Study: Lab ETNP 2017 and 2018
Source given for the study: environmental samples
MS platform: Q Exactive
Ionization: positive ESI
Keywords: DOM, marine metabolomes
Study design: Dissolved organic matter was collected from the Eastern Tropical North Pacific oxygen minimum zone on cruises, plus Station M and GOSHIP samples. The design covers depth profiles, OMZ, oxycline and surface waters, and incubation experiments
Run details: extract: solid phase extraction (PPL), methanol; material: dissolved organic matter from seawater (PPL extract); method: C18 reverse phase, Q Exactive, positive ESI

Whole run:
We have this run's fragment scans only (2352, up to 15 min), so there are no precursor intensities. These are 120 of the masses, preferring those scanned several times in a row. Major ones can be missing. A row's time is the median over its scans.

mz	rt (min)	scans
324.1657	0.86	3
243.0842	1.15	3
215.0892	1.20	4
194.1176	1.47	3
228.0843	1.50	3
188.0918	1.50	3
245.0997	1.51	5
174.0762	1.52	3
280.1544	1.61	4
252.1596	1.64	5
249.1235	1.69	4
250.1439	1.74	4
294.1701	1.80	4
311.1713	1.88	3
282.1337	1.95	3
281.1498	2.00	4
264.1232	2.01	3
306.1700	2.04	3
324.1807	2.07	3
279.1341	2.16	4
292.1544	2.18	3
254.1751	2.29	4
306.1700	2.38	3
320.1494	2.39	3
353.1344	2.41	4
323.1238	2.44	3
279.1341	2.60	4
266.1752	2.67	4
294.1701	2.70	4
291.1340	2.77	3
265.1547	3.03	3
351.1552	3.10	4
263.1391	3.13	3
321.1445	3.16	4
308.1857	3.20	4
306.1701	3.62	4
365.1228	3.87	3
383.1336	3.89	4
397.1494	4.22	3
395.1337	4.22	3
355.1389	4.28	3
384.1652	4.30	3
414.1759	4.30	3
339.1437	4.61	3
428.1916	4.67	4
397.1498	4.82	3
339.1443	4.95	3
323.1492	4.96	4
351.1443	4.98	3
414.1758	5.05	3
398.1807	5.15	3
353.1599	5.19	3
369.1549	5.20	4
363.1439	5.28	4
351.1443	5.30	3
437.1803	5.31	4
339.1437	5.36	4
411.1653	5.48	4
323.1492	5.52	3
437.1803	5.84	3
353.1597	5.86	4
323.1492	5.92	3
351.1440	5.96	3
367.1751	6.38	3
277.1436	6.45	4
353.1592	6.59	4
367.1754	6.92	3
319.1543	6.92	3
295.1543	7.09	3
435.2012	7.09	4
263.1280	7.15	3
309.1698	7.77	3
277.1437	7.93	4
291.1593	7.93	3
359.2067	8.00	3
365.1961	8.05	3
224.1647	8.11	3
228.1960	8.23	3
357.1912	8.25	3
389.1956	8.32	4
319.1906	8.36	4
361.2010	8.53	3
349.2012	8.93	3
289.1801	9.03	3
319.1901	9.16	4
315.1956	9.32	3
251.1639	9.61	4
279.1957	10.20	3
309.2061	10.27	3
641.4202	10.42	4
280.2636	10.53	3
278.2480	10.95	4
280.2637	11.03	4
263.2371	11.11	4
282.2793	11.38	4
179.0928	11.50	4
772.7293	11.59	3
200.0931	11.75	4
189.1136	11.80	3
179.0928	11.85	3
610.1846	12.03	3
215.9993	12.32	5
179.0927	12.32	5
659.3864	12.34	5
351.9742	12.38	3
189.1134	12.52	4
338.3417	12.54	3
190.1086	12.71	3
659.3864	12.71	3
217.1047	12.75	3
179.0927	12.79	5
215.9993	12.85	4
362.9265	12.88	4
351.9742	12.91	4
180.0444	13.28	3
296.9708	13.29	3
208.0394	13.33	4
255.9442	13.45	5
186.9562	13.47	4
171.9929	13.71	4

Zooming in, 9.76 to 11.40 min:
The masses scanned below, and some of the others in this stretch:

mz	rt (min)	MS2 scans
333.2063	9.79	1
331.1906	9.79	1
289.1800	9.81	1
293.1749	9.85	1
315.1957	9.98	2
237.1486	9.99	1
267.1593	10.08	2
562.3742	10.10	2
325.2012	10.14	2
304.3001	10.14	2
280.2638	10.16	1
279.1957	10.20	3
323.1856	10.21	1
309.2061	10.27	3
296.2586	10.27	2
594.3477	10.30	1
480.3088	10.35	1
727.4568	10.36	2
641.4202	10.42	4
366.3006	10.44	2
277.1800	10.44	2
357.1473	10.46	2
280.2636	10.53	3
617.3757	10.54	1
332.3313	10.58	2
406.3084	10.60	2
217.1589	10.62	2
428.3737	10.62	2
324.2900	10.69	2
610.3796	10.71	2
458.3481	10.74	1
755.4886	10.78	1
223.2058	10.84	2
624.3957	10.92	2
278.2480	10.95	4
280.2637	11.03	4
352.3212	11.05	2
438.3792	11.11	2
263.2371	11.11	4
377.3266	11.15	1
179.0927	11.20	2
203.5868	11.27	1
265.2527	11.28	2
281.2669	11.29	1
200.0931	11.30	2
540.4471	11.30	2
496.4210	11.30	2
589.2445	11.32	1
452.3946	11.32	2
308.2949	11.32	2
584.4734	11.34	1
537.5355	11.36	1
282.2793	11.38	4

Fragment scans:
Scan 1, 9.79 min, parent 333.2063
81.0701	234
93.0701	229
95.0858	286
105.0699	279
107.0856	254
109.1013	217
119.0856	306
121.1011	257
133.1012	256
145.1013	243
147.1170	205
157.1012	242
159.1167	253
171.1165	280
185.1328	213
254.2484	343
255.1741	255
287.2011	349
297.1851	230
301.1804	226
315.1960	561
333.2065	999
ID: The ion is C20H29O4+. Estimated probability 1.00.
Annotated peaks: 81.0701 C6H9+; 93.0701 C7H9+; 95.0858 C7H11+; 105.0699 C8H9+; 107.0856 C8H11+; 109.1013 C8H13+; 119.0856 C9H11+; 121.1011 C9H13+; 133.1012 C10H13+; 145.1013 C11H13+; 147.1170 C11H15+; 157.1012 C12H13+; 159.1167 C12H15+; 171.1165 C13H15+; 185.1328 C14H17+; 255.1741 C18H23O+ (loss of C2H6O3); 287.2011 C19H27O2+ (loss of CH2O2); 297.1851 C20H25O2+ (loss of 2 H2O); 301.1804 C19H25O3+ (loss of CH4O); 315.1960 C20H27O3+ (loss of H2O); 333.2065 C20H29O4+ precursor

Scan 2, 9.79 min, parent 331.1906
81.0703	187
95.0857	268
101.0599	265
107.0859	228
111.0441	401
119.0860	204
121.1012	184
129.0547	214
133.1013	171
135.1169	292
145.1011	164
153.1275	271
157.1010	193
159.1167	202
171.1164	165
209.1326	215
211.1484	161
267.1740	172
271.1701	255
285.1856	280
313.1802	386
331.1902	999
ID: The ion is C20H27O4+. Estimated probability 1.00.
Annotated peaks: 81.0703 C6H9+; 95.0857 C7H11+; 101.0599 C5H9O2+; 107.0859 C8H11+; 111.0441 C6H7O2+; 119.0860 C9H11+; 121.1012 C9H13+; 129.0547 C6H9O3+; 133.1013 C10H13+; 135.1169 C10H15+; 145.1011 C11H13+; 153.1275 C10H17O+; 157.1010 C12H13+; 159.1167 C12H15+; 171.1164 C13H15+; 209.1326 C16H17+; 211.1484 C16H19+; 267.1740 C19H23O+ (loss of CH2O2 + H2O); 271.1701 C18H23O2+ (loss of C2H4O2); 285.1856 C19H25O2+ (loss of CH2O2); 313.1802 C20H25O3+ (loss of H2O); 331.1902 C20H27O4+ precursor

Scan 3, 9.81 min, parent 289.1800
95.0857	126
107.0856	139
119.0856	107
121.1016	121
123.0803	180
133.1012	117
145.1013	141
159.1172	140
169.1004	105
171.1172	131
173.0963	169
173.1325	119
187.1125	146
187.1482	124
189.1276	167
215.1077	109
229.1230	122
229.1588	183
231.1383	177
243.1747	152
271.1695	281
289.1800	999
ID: The ion is C18H25O3+. Estimated probability 0.98.
Annotated peaks: 95.0857 C7H11+; 107.0856 C8H11+; 119.0856 C9H11+; 121.1016 C9H13+; 123.0803 C8H11O+; 133.1012 C10H13+; 145.1013 C11H13+; 159.1172 C12H15+; 169.1004 C13H13+; 171.1172 C13H15+; 173.0963 C12H13O+; 173.1325 C13H17+; 187.1125 C13H15O+; 187.1482 C14H19+; 189.1276 C13H17O+; 215.1077 C14H15O2+ (loss of C4H10O); 229.1230 C15H17O2+ (loss of C3H8O); 229.1588 C16H21O+ (loss of C2H4O2); 231.1383 C15H19O2+ (loss of C3H6O); 243.1747 C17H23O+ (loss of CH2O2); 271.1695 C18H23O2+ (loss of H2O); 289.1800 C18H25O3+ precursor

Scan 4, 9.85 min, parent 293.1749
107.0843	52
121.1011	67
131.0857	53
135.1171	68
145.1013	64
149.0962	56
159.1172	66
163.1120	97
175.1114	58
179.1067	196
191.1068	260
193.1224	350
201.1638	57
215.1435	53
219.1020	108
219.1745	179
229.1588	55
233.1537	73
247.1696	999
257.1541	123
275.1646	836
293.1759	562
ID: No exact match. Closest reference: Terrecyclic Acid, C=C1C(=O)CC2C3CCC(C(=O)O)C12CC3(C)C ([M+H]+ 249.1485), shifted by +44.0262 (+C2H4O). 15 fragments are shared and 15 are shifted. So [M+H]+ of C17H24O4. The link is tentative.
Annotated peaks: 121.1011 C9H13+; 131.0857 C10H11+; 135.1171 C10H15+; 145.1013 C11H13+; 149.0962 C10H13O+; 159.1172 C12H15+; 163.1120 C11H15O+; 175.1114 C12H15O+; 191.1068 C12H15O2+; 215.1435 C15H19O+ (loss of C2H6O3); 219.1020 C13H15O3+ (loss of C4H10O); 219.1745 C15H23O+ (loss of C2H2O3); 229.1588 C16H21O+ (loss of CH2O2 + H2O); 233.1537 C15H21O2+ (loss of C2H4O2); 247.1696 C16H23O2+ (loss of CH2O2); 257.1541 C17H21O2+ (loss of 2 H2O); 275.1646 C17H23O3+ (loss of H2O); 293.1759 C17H25O4+ precursor

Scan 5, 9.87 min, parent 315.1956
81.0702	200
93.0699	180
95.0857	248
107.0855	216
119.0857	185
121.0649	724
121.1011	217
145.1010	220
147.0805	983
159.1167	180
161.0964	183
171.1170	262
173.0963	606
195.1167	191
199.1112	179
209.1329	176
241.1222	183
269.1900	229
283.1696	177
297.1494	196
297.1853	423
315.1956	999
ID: The ion is C20H27O3+. Estimated probability 1.00.
Annotated peaks: 81.0702 C6H9+; 93.0699 C7H9+; 95.0857 C7H11+; 107.0855 C8H11+; 119.0857 C9H11+; 121.0649 C8H9O+; 121.1011 C9H13+; 145.1010 C11H13+; 147.0805 C10H11O+; 159.1167 C12H15+; 161.0964 C11H13O+; 171.1170 C13H15+; 173.0963 C12H13O+; 195.1167 C15H15+; 199.1112 C14H15O+; 209.1329 C16H17+; 241.1222 C16H17O2+ (loss of C4H10O); 269.1900 C19H25O+ (loss of CH2O2); 283.1696 C19H23O2+ (loss of CH4O); 297.1853 C20H25O2+ (loss of H2O); 315.1956 C20H27O3+ precursor
Candidates, with the chance of each: 4-Oxoretinoic acid, CC(C=CC1=C(C)C(=O)CCC1(C)C)=CC=CC(C)=CC(=O)O as [M+H]+, p=14%; CC1(CO)C(=O)C(O)CC2(C)C1CCC1(C)c3cocc3CCC12 as [M+H-H2O]+, p=6%; something else, p=80%

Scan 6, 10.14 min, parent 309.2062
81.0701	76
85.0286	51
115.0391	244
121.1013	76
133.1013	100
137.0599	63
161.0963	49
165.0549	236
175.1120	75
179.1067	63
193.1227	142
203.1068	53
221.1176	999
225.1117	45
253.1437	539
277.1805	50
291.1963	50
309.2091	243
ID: The ion is C18H29O4+. Estimated probability 1.00.
Annotated peaks: 81.0701 C6H9+; 85.0286 C4H5O2+; 115.0391 C5H7O3+; 121.1013 C9H13+; 133.1013 C10H13+; 137.0599 C8H9O2+; 161.0963 C11H13O+; 165.0549 C9H9O3+; 175.1120 C12H15O+; 179.1067 C11H15O2+; 193.1227 C12H17O2+; 221.1176 C13H17O3+ (loss of C5H12O); 225.1117 C12H17O4+ (loss of C6H12); 253.1437 C14H21O4+ (loss of C4H8); 277.1805 C17H25O3+ (loss of CH4O); 291.1963 C18H27O3+ (loss of H2O); 309.2091 C18H29O4+ precursor

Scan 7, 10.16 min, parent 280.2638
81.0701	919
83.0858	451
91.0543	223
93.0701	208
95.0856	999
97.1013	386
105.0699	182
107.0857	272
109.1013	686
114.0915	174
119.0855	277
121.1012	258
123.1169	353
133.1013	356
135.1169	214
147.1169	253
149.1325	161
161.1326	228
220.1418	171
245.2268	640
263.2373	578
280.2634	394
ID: The ion is C18H34NO+. Estimated probability 0.99. Likely class: Fatty Acyls.
Annotated peaks: 81.0701 C6H9+; 83.0858 C6H11+; 91.0543 C7H7+; 93.0701 C7H9+; 95.0856 C7H11+; 97.1013 C7H13+; 105.0699 C8H9+; 107.0857 C8H11+; 109.1013 C8H13+; 114.0915 C6H12NO+; 119.0855 C9H11+; 121.1012 C9H13+; 123.1169 C9H15+; 133.1013 C10H13+; 135.1169 C10H15+; 147.1169 C11H15+; 149.1325 C11H17+; 245.2268 C18H29+ (loss of H2O + NH3); 263.2373 C18H31O+ (loss of NH3); 280.2634 C18H34NO+ precursor

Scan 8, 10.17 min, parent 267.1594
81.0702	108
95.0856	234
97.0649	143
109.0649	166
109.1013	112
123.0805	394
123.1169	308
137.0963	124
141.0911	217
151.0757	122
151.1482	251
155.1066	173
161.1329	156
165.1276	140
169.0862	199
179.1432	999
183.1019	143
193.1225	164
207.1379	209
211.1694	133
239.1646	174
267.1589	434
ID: The ion is C15H23O4+. Estimated probability 1.00.
Annotated peaks: 81.0702 C6H9+; 95.0856 C7H11+; 97.0649 C6H9O+; 109.0649 C7H9O+; 109.1013 C8H13+; 123.0805 C8H11O+; 123.1169 C9H15+; 137.0963 C9H13O+; 141.0911 C8H13O2+; 151.0757 C9H11O2+; 151.1482 C11H19+; 155.1066 C9H15O2+; 161.1329 C12H17+; 165.1276 C11H17O+; 169.0862 C9H13O3+ (loss of C6H10O); 179.1432 C12H19O+ (loss of C3H4O3); 183.1019 C10H15O3+ (loss of C5H8O); 193.1225 C12H17O2+ (loss of C3H6O2); 207.1379 C13H19O2+ (loss of C2H4O2); 211.1694 C13H23O2+ (loss of C2O2); 239.1646 C14H23O3+ (loss of CO); 267.1589 C15H23O4+ precursor

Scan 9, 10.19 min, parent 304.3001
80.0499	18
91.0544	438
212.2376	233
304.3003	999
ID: The ion is C21H38N+. Estimated probability 1.00. Likely class: Benzene and substituted derivatives.
Annotated peaks: 80.0499 C5H6N+; 91.0544 C7H7+; 212.2376 C14H30N+ (loss of C7H8); 304.3003 C21H38N+ precursor

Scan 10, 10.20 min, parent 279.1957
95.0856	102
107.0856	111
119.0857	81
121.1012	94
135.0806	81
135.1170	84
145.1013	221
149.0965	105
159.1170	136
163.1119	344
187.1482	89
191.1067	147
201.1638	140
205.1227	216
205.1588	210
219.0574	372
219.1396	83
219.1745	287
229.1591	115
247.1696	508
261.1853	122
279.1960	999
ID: The ion is C17H27O3+. Estimated probability 1.00.
Annotated peaks: 95.0856 C7H11+; 107.0856 C8H11+; 119.0857 C9H11+; 121.1012 C9H13+; 135.0806 C9H11O+; 135.1170 C10H15+; 145.1013 C11H13+; 149.0965 C10H13O+; 159.1170 C12H15+; 163.1119 C11H15O+; 187.1482 C14H19+ (loss of C3H8O3); 191.1067 C12H15O2+ (loss of C5H12O); 201.1638 C15H21+ (loss of C2H6O3); 205.1227 C13H17O2+ (loss of C4H10O); 205.1588 C14H21O+ (loss of C3H6O2); 219.1745 C15H23O+ (loss of C2H4O2); 229.1591 C16H21O+; 247.1696 C16H23O2+ (loss of CH4O); 261.1853 C17H25O2+ (loss of H2O); 279.1960 C17H27O3+ precursor

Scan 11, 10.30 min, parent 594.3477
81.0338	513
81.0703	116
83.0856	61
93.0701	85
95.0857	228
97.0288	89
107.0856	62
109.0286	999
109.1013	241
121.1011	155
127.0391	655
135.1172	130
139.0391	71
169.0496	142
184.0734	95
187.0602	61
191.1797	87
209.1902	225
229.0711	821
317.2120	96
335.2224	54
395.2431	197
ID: Ion C28H52NO12+, likely [M+NH4]+ of C28H48O12; structure open. Estimated probability 0.98.
Annotated peaks: 81.0338 C5H5O+; 81.0703 C6H9+; 83.0856 C6H11+; 93.0701 C7H9+; 95.0857 C7H11+; 97.0288 C5H5O2+; 107.0856 C8H11+; 109.0286 C6H5O2+; 109.1013 C8H13+; 121.1011 C9H13+; 127.0391 C6H7O3+; 135.1172 C10H15+; 139.0391 C7H7O3+; 169.0496 C8H9O4+; 187.0602 C8H11O5+; 191.1797 C14H23+; 209.1902 C14H25O+; 229.0711 C10H13O6+; 317.2120 C20H29O3+

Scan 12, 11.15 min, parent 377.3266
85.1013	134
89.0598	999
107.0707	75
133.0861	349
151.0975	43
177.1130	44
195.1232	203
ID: [M+H]+ of C21H44O5; a weak lead is 2-[2-[2-(2-tridecoxyethoxy)ethoxy]ethoxy]ethanol, CCCCCCCCCCCCCOCCOCCOCCOCCO or something close to it. Estimated probability 0.62. Likely class: Organooxygen compounds.
Annotated peaks: 85.1013 C6H13+; 107.0707 C4H11O3+; 151.0975 C6H15O4+; 195.1232 C8H19O5+

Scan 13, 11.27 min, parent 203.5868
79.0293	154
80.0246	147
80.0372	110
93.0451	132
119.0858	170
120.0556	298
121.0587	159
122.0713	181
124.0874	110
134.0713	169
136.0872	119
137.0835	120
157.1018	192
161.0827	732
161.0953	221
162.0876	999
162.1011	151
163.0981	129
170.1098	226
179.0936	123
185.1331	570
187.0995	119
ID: Formula: undetermined. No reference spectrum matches.

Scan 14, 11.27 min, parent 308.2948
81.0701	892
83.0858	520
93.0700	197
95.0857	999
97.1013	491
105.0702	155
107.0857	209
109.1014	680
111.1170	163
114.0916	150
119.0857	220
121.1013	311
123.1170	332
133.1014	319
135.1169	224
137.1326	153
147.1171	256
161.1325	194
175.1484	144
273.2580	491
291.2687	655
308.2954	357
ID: A weak lead: FA 20:2 amide, C20H37NO, [M+H]+. Estimated probability 0.50.
Annotated peaks: 81.0701 C6H9+; 83.0858 C6H11+; 93.0700 C7H9+; 95.0857 C7H11+; 97.1013 C7H13+; 105.0702 C8H9+; 107.0857 C8H11+; 109.1014 C8H13+; 111.1170 C8H15+; 114.0916 C6H12NO+; 119.0857 C9H11+; 121.1013 C9H13+; 123.1170 C9H15+; 133.1014 C10H13+; 135.1169 C10H15+; 137.1326 C10H17+; 147.1171 C11H15+; 161.1325 C12H17+; 273.2580 C20H33+ (loss of H2O + NH3); 291.2687 C20H35O+ (loss of NH3); 308.2954 C20H38NO+ precursor

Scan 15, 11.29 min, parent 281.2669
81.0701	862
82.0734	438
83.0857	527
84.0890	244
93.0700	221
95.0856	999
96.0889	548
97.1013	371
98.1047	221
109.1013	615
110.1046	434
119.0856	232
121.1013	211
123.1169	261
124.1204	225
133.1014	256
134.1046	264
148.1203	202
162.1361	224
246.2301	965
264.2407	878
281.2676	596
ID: The ion is C18H34NO+. What was isolated is the M+1 isotope of that ion.

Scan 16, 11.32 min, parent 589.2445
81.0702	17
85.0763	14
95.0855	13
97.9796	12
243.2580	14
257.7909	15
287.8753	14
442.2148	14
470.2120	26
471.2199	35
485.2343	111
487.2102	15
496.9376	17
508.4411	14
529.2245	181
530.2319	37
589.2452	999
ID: Best ion formula, uncertain: C35H33N4O5+. Estimated probability 0.54.
Annotated peaks: 81.0702 C6H9+; 85.0763 C4H9N2+; 95.0855 C7H11+; 470.2120 C33H28NO2+; 471.2199 C33H29NO2+•; 485.2343 C32H29N4O+; 529.2245 C33H29N4O3+ (loss of C2H4O2); 589.2452 C35H33N4O5+ precursor
Candidates for C35H32N4O5 [M+H]+, with the chance of each: C=CC1=C(C)c2cc3[nH]c(c(C=CC(=O)O)c3C)c3c4nc(cc5[nH]c(cc1n2)c(C)c5CC)C(C)=C4C(=O)C3C(=O)OC, p=26%; something else, p=74%

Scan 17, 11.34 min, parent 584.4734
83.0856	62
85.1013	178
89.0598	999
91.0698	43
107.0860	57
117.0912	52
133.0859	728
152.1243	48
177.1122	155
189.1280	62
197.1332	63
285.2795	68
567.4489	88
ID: [M+NH4]+ of C30H62O9; a weak lead is CCCCCCCCCCCCCCOCCOCCOCCOCCOCCOCCOCCOCCO or something close to it. Estimated probability 0.63. Likely class: Organooxygen compounds.
Annotated peaks: 83.0856 C6H11+; 85.1013 C6H13+; 89.0598 C4H9O2+; 107.0860 C8H11+; 117.0912 C6H13O2+; 133.0859 C6H13O3+; 177.1122 C8H17O4+; 189.1280 C13H17O+; 197.1332 C15H17+; 285.2795 C18H37O2+; 567.4489 C30H63O9+ (loss of NH3)

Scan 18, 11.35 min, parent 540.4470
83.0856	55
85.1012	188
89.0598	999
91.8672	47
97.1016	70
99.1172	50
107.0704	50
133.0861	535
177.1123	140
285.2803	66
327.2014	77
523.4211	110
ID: [M+NH4]+ of C28H58O8; a weak lead is CCCCCCCCCCCCCCOCCOCCOCCOCCOCCOCCOCCO or something close to it. Estimated probability 0.52. Likely class: Organooxygen compounds.
Annotated peaks: 83.0856 C6H11+; 85.1012 C6H13+; 97.1016 C7H13+; 99.1172 C7H15+; 107.0704 C4H11O3+; 327.2014 C14H31O8+; 523.4211 C28H59O8+ (loss of NH3)

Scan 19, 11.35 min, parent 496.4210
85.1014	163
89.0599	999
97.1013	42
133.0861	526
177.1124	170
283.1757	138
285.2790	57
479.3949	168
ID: [M+NH4]+ of C26H54O7; a weak lead is 3,6,9,12,15,18-Hexaoxadotriacontan-1-ol, CCCCCCCCCCCCCCOCCOCCOCCOCCOCCOCCO or something close to it. Estimated probability 0.59. Likely class: Organooxygen compounds.
Annotated peaks: 85.1014 C6H13+; 97.1013 C7H13+; 283.1757 C12H27O7+; 479.3949 C26H55O7+ (loss of NH3)

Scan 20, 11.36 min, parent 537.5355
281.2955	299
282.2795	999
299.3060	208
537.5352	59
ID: [M+H]+ of C34H68N2O2; probably N-[2-(hexadecanoylamino)ethyl]hexadecanamide, CCCCCCCCCCCCCCCC(=O)NCCNC(=O)CCCCCCCCCCCCCCC or a near isomer. Estimated probability 0.73. Likely class: Fatty Acyls.
Annotated peaks: 281.2955 C18H37N2+; 282.2795 C18H36NO+; 299.3060 C18H39N2O+; 537.5352 C34H69N2O2+ precursor

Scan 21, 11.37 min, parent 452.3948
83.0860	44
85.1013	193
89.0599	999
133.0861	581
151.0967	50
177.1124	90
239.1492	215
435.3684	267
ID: [M+NH4]+ of C24H50O6; a weak lead is CCCCCCCCCCCCCCOCCOCCOCCOCCOCCO or something close to it. Estimated probability 0.54. Likely class: Organooxygen compounds.
Annotated peaks: 83.0860 C6H11+; 85.1013 C6H13+; 151.0967 C6H15O4+; 239.1492 C10H23O6+; 435.3684 C24H51O6+ (loss of NH3)

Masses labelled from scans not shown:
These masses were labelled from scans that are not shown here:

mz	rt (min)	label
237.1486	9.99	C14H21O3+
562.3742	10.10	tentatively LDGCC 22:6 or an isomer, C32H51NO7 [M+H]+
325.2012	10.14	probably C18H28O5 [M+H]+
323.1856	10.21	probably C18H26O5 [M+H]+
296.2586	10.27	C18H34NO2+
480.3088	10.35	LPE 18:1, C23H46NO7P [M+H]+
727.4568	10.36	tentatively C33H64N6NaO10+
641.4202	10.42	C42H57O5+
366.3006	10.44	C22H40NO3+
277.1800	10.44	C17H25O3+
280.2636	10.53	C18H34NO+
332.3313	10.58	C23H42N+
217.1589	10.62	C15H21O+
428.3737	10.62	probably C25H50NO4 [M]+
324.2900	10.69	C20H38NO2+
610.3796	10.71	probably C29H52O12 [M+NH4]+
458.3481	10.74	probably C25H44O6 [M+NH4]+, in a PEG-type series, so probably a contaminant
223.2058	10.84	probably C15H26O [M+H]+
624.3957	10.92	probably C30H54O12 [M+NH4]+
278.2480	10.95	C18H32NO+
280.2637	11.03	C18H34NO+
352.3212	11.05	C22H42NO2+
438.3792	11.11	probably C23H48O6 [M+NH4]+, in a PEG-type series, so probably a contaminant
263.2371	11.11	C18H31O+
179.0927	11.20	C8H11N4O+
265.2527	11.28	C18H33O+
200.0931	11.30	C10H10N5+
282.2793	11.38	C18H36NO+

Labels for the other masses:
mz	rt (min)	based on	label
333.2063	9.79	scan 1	C20H29O4+
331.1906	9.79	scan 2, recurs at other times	C20H27O4+ (perhaps background, or a peak's tail)
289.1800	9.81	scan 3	C18H25O3+
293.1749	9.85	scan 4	probably C17H24O4 [M+H]+
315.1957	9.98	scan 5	C20H27O3+
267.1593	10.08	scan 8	C15H23O4+
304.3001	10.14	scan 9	C21H38N+
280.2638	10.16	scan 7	C18H34NO+
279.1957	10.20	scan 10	C17H27O3+
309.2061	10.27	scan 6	C18H29O4+
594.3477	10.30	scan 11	probably C28H48O12 [M+NH4]+
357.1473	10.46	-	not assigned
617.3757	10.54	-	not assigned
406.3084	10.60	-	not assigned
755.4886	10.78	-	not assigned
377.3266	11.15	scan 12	tentatively 2-[2-[2-(2-tridecoxyethoxy)ethoxy]ethoxy]ethanol or an isomer, C21H44O5 [M+H]+, usually a lab contaminant
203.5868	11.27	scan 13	not assigned
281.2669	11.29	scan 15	perhaps an isotope peak of C18H34NO+
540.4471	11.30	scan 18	tentatively CCCCCCCCCCCCCCOCCOCCOCCOCCOCCOCCOCCO or an isomer, C28H58O8 [M+NH4]+, usually a lab contaminant
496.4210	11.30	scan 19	tentatively 3,6,9,12,15,18-Hexaoxadotriacontan-1-ol or an isomer, C26H54O7 [M+NH4]+, usually a lab contaminant
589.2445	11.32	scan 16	tentatively C35H33N4O5+
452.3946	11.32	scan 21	tentatively CCCCCCCCCCCCCCOCCOCCOCCOCCOCCO or an isomer, C24H50O6 [M+NH4]+, usually a lab contaminant
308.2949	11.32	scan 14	tentatively FA 20:2 amide, C20H37NO [M+H]+
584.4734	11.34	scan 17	tentatively CCCCCCCCCCCCCCOCCOCCOCCOCCOCCOCCOCCOCCO or an isomer, C30H62O9 [M+NH4]+, usually a lab contaminant
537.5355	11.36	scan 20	likely N-[2-(hexadecanoylamino)ethyl]hexadecanamide or an isomer, C34H68N2O2 [M+H]+, usually a lab contaminant